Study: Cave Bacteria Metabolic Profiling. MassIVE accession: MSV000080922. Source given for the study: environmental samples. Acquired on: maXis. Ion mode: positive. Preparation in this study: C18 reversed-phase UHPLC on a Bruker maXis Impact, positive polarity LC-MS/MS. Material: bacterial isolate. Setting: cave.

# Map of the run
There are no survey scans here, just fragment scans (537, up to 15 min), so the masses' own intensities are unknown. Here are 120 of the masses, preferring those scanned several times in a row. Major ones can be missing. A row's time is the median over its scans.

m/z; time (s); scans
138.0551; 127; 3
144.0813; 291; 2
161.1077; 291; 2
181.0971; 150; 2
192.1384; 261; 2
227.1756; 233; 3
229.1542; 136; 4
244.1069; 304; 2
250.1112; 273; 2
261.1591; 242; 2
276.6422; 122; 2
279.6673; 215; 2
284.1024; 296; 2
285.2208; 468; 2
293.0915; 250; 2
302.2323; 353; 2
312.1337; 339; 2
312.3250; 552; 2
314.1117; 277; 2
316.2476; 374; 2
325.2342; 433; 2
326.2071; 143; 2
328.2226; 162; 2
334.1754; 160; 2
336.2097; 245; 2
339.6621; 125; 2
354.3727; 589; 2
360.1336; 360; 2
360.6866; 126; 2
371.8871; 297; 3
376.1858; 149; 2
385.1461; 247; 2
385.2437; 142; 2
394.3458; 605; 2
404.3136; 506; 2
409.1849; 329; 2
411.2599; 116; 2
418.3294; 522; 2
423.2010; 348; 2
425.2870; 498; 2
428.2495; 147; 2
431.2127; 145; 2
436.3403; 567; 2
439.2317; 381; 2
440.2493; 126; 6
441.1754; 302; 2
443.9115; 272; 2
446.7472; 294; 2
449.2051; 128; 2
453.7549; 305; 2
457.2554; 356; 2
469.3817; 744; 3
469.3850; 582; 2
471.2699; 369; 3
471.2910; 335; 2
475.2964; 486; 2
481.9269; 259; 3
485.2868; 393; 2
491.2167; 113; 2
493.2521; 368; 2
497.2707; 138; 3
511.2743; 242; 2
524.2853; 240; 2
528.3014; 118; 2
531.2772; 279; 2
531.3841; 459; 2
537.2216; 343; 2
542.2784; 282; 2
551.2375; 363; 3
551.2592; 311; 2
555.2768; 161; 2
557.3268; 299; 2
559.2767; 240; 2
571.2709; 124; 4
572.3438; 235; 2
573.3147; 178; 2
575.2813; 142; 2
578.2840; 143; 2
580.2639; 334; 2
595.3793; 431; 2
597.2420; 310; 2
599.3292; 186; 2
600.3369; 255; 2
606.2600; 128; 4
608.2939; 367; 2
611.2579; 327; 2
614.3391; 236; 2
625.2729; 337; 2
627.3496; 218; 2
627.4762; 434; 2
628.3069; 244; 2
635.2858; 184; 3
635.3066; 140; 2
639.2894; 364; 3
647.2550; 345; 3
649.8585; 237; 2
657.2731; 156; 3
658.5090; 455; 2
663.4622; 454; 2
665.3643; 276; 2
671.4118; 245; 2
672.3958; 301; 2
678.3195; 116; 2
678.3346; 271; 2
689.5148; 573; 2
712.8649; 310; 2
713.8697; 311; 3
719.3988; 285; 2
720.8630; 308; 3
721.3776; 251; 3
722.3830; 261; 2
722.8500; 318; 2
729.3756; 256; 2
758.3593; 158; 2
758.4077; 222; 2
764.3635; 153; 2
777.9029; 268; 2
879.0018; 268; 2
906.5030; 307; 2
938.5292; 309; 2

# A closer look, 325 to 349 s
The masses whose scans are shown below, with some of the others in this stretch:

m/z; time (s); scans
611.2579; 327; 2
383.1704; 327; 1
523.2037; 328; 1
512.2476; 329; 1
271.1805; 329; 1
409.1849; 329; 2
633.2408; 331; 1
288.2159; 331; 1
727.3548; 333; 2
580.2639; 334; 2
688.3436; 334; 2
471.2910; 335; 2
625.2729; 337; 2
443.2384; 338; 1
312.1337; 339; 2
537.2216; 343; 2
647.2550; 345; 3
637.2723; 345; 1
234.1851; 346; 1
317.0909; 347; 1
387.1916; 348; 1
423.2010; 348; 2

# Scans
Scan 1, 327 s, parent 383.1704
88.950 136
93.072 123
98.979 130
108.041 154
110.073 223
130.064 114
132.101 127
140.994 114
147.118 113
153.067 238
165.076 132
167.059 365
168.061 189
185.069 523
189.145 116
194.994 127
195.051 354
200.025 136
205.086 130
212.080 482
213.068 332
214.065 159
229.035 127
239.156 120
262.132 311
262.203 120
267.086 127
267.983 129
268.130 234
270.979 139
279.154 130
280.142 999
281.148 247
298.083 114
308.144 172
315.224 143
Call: C20H23N4O4+; most likely C20H22N4O4 as [M+H]+. No structure assigned. A better scan would help confirm this.
Peaks: 130.064 C9H8N+; 132.101 C6H14NO2+; 140.994 C4HN2O4+; 147.118 C11H15+; 153.067 C7H9N2O2+; 165.076 C7H9N4O+; 167.059 C11H7N2+; 185.069 C11H9N2O+ loss of C9H14N2O3; 195.051 C7H7N4O3+ loss of C13H16O; 205.086 C12H13O3+ loss of C8H10N4O; 212.080 C12H10N3O+ loss of C8H13NO3; 239.156 C16H19N2+ loss of C4H4N2O4; 267.086 C14H11N4O2+ loss of C6H12O2; 298.083 C15H12N3O4+ loss of C5H11N
Ranked candidates for C20H22N4O4 [M+H]+: CC(NC(=O)C(NC(=O)c1cc2c(cn1)[nH]c1ccccc12)C(C)C)C(=O)O: 0.47; none of these: 0.53

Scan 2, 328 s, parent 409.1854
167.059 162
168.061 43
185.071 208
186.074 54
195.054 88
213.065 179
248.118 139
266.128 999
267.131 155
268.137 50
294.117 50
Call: Tentatively CC(C)C(NC(=O)c1cc2c(cn1)[nH]c1ccccc12)C(=O)N1CCCC1C(=O)O or a related isomer (C22H24N4O4, [M+H]+).
Peaks: 167.059 C11H7N2+; 185.071 C11H9N2O+; 195.054 C12H7N2O+; 213.065 C12H9N2O2+ loss of C10H16N2O2; 248.118 C16H14N3+ loss of C6H11NO4; 266.128 C16H16N3O+ loss of C6H9NO3

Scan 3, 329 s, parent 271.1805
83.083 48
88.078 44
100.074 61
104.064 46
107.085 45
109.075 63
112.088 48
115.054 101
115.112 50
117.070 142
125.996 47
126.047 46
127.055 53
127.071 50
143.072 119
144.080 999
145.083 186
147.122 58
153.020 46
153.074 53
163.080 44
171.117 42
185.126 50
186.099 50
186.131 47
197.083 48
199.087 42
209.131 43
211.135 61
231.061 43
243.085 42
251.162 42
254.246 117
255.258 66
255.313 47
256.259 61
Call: Best ion formula, uncertain: C17H23N2O+. Class: Indoles and derivatives.
Peaks: 100.074 C5H10NO+ loss of C12H13N; 107.085 C8H11+ loss of C9H12N2O; 109.075 C6H9N2+ loss of C11H14O; 115.054 C9H7+ loss of C8H16N2O; 115.112 C7H15O+ loss of C10H8N2; 117.070 C9H9+ loss of C8H14N2O; 127.055 C10H7+ loss of C7H16N2O; 144.080 C10H10N+ loss of C7H13NO; 171.117 C13H15+ loss of C4H8N2O; 199.087 C12H11N2O+ loss of C5H12; 209.131 C16H17+ loss of CH6N2O

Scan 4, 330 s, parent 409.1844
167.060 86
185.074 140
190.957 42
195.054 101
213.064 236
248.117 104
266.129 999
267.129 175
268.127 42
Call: Tentatively CC(C)C(NC(=O)c1cc2c(cn1)[nH]c1ccccc12)C(=O)N1CCCC1C(=O)O or a related isomer (C22H24N4O4, [M+H]+).
Peaks: 167.060 C11H7N2+; 195.054 C12H7N2O+; 248.117 C16H14N3+ loss of C6H11NO4; 266.129 C16H16N3O+ loss of C6H9NO3; 268.127 C12H18N3O4+ loss of C10H7N

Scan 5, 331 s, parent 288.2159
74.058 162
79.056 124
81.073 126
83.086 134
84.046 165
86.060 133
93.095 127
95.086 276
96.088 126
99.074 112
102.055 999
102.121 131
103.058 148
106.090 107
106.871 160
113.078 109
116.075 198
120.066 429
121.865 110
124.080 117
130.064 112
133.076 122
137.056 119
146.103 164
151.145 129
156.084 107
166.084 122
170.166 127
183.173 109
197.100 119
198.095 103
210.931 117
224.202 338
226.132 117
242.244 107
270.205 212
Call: The ion is C15H30NO4+.

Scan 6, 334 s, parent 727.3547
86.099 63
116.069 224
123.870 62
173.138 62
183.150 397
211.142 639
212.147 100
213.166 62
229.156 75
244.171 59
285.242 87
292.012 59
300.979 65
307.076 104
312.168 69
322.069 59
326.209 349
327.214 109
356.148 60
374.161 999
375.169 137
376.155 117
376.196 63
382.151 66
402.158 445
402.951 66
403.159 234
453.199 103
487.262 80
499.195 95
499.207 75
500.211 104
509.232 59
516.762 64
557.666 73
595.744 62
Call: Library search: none. Formula: undetermined. By mass alone: 116.069 C5H10NO2+.

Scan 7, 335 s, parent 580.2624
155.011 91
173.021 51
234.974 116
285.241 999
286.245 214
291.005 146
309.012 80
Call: The ion is C22H48NO12P2+. Class: Glycerophospholipids.
Peaks: 155.011 C3H8O5P+; 173.021 C3H10O6P+; 285.241 C17H33O3+

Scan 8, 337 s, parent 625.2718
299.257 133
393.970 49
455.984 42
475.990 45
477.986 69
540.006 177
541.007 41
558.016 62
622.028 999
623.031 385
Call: Best ion formula, uncertain: C24H51O14P2+. A better scan would help confirm this. Some main peaks are unassigned, so the spectrum may be mixed.

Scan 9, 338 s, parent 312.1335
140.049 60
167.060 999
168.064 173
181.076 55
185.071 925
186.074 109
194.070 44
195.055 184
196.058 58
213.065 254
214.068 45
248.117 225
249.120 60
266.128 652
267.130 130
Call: [M+H]+ of C17H17N3O3; best candidate, uncertain: CC(C)C(NC(=O)c1cc2c(cn1)[nH]c1ccccc12)C(=O)O.
Peaks: 140.049 C10H6N+ loss of C7H12N2O3; 167.060 C11H7N2+ loss of C6H11NO3; 181.076 C12H9N2+ loss of C5H9NO3; 185.071 C11H9N2O+ loss of C6H9NO2; 194.070 C12H8N3+ loss of C5H10O3; 195.055 C12H7N2O+ loss of C5H11NO2; 213.065 C12H9N2O2+ loss of C5H9NO; 248.117 C16H14N3+ loss of CH2O2 + H2O; 266.128 C16H16N3O+ loss of CH2O2
Ranked candidates for C17H17N3O3 [M+H]+: CC(C)C(NC(=O)c1cc2c(cn1)[nH]c1ccccc12)C(=O)O: 0.58; CC(C)C(NC(=O)c1nccc2c1[nH]c1ccccc12)C(=O)O (in silico): 0.05; none of these: 0.37

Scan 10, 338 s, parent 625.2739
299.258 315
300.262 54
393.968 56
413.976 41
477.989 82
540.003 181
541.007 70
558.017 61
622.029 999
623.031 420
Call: Best ion formula, uncertain: C24H51O14P2+. A better scan would help confirm this. Some main peaks are unassigned, so the spectrum may be mixed.

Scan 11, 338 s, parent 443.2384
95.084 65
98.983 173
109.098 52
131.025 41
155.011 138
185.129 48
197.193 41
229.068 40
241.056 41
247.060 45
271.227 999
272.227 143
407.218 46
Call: Probably LPG 13:0, C19H39O9P, as [M+H]+.
Peaks: 98.983 H4O4P+; 247.060 C6H16O8P+ loss of C13H24O; 271.227 C16H31O3+ loss of C3H9O6P; 407.218 C19H36O7P+ loss of 2 H2O

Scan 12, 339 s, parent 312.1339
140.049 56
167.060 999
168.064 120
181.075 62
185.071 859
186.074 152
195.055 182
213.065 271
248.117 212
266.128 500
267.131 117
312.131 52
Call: [M+H]+ of C17H17N3O3; best candidate, uncertain: CC(C)C(NC(=O)c1cc2c(cn1)[nH]c1ccccc12)C(=O)O.
Peaks: 140.049 C10H6N+ loss of C7H12N2O3; 167.060 C11H7N2+ loss of C6H11NO3; 181.075 C12H9N2+ loss of C5H9NO3; 185.071 C11H9N2O+ loss of C6H9NO2; 195.055 C12H7N2O+ loss of C5H11NO2; 213.065 C12H9N2O2+ loss of C5H9NO; 248.117 C16H14N3+ loss of CH2O2 + H2O; 266.128 C16H16N3O+ loss of CH2O2; 312.131 C17H18N3O3+ precursor
Ranked candidates for C17H17N3O3 [M+H]+: CC(C)C(NC(=O)c1cc2c(cn1)[nH]c1ccccc12)C(=O)O: 0.58; CC(C)C(NC(=O)c1nccc2c1[nH]c1ccccc12)C(=O)O (in silico): 0.05; none of these: 0.37

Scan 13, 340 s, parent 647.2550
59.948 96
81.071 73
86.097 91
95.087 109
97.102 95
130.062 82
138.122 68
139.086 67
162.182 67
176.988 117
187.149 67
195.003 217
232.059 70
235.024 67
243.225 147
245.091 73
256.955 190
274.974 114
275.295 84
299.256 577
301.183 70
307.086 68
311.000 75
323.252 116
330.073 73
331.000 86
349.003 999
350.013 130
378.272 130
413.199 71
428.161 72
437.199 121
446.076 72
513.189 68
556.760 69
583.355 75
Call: C24H50NaO14P2+; most likely C24H50O14P2 as [M+Na]+. No structure assigned. A better scan would help confirm this.
Peaks: 81.071 C6H9+; 95.087 C7H11+; 97.102 C7H13+; 187.149 C14H19+; 195.003 C3H9NaO6P+; 299.256 C18H35O3+

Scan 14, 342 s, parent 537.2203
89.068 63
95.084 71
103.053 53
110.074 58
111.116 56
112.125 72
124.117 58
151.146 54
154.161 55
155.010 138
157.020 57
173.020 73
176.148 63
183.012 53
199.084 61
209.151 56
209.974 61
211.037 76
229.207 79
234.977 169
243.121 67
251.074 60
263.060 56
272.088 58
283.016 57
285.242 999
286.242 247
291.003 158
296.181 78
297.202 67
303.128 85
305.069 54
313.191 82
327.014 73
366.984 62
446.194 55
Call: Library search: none. Formula: undetermined. By mass alone: 154.161 C10H20N+, 111.116 C8H15+.

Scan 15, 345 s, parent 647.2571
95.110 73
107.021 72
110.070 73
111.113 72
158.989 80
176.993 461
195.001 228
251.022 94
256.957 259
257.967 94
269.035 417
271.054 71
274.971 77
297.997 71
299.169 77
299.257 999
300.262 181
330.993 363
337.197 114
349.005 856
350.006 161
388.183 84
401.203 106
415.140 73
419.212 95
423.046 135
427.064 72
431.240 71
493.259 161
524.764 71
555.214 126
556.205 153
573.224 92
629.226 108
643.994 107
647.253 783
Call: C24H50NaO14P2+; most likely C24H50O14P2 as [M+Na]+. No structure assigned.
Peaks: 158.989 C3H4NaO6+; 299.257 C18H35O3+; 647.253 C24H50NaO14P2+ precursor
Ranked candidates for C24H50O14P2 [M+Na]+: CCC(C)CCCCCCCCCCC(=O)OCC(O)COP(=O)(O)OCC(O)COP(=O)(O)OCC(O)CO (in silico): 0.07; CCCCCCCCCCCCCCC(=O)OCC(O)COP(=O)(O)OCC(O)COP(=O)(O)OCC(O)CO (in silico): 0.03; none of these: 0.90

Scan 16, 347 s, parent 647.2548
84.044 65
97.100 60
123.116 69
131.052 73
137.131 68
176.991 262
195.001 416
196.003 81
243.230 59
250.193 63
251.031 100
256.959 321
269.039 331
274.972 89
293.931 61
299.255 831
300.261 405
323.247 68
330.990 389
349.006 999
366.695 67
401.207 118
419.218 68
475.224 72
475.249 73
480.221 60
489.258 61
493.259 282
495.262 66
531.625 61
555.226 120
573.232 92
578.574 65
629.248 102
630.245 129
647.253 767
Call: C24H50NaO14P2+; most likely C24H50O14P2 as [M+Na]+. No structure assigned.
Peaks: 97.100 C7H13+; 176.991 C3H7NaO5P+; 243.230 C15H31O2+; 299.255 C18H35O3+; 401.207 C18H35NaO6P+; 629.248 C24H48NaO13P2+ loss of H2O; 647.253 C24H50NaO14P2+ precursor
Ranked candidates for C24H50O14P2 [M+Na]+: CCC(C)CCCCCCCCCCC(=O)OCC(O)COP(=O)(O)OCC(O)COP(=O)(O)OCC(O)CO (in silico): 0.14; CCCCCCCCCCCCCCC(=O)OCC(O)COP(=O)(O)OCC(O)COP(=O)(O)OCC(O)CO (in silico): 0.04; none of these: 0.82

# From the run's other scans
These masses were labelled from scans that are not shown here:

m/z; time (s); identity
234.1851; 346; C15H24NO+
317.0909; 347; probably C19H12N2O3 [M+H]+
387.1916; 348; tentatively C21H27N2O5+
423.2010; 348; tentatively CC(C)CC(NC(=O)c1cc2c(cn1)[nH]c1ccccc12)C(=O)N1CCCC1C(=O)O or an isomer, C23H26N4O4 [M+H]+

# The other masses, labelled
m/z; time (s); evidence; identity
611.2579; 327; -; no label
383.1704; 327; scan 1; probably C20H22N4O4 [M+H]+
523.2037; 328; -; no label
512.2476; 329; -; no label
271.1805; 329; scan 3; tentatively C17H23N2O+
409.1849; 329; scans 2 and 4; tentatively CC(C)C(NC(=O)c1cc2c(cn1)[nH]c1ccccc12)C(=O)N1CCCC1C(=O)O or an isomer, C22H24N4O4 [M+H]+
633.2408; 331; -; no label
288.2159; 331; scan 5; probably C15H30NO4+
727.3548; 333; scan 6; no label
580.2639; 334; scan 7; C22H48NO12P2+
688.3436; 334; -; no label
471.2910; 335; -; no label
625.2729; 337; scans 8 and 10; tentatively C24H51O14P2+ (the spectrum may be mixed)
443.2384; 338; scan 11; likely LPG 13:0, C19H39O9P [M+H]+, often an added standard
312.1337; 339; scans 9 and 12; tentatively CC(C)C(NC(=O)c1cc2c(cn1)[nH]c1ccccc12)C(=O)O, C17H17N3O3 [M+H]+
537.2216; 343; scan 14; no label
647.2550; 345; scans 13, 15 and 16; probably C24H50O14P2 [M+Na]+
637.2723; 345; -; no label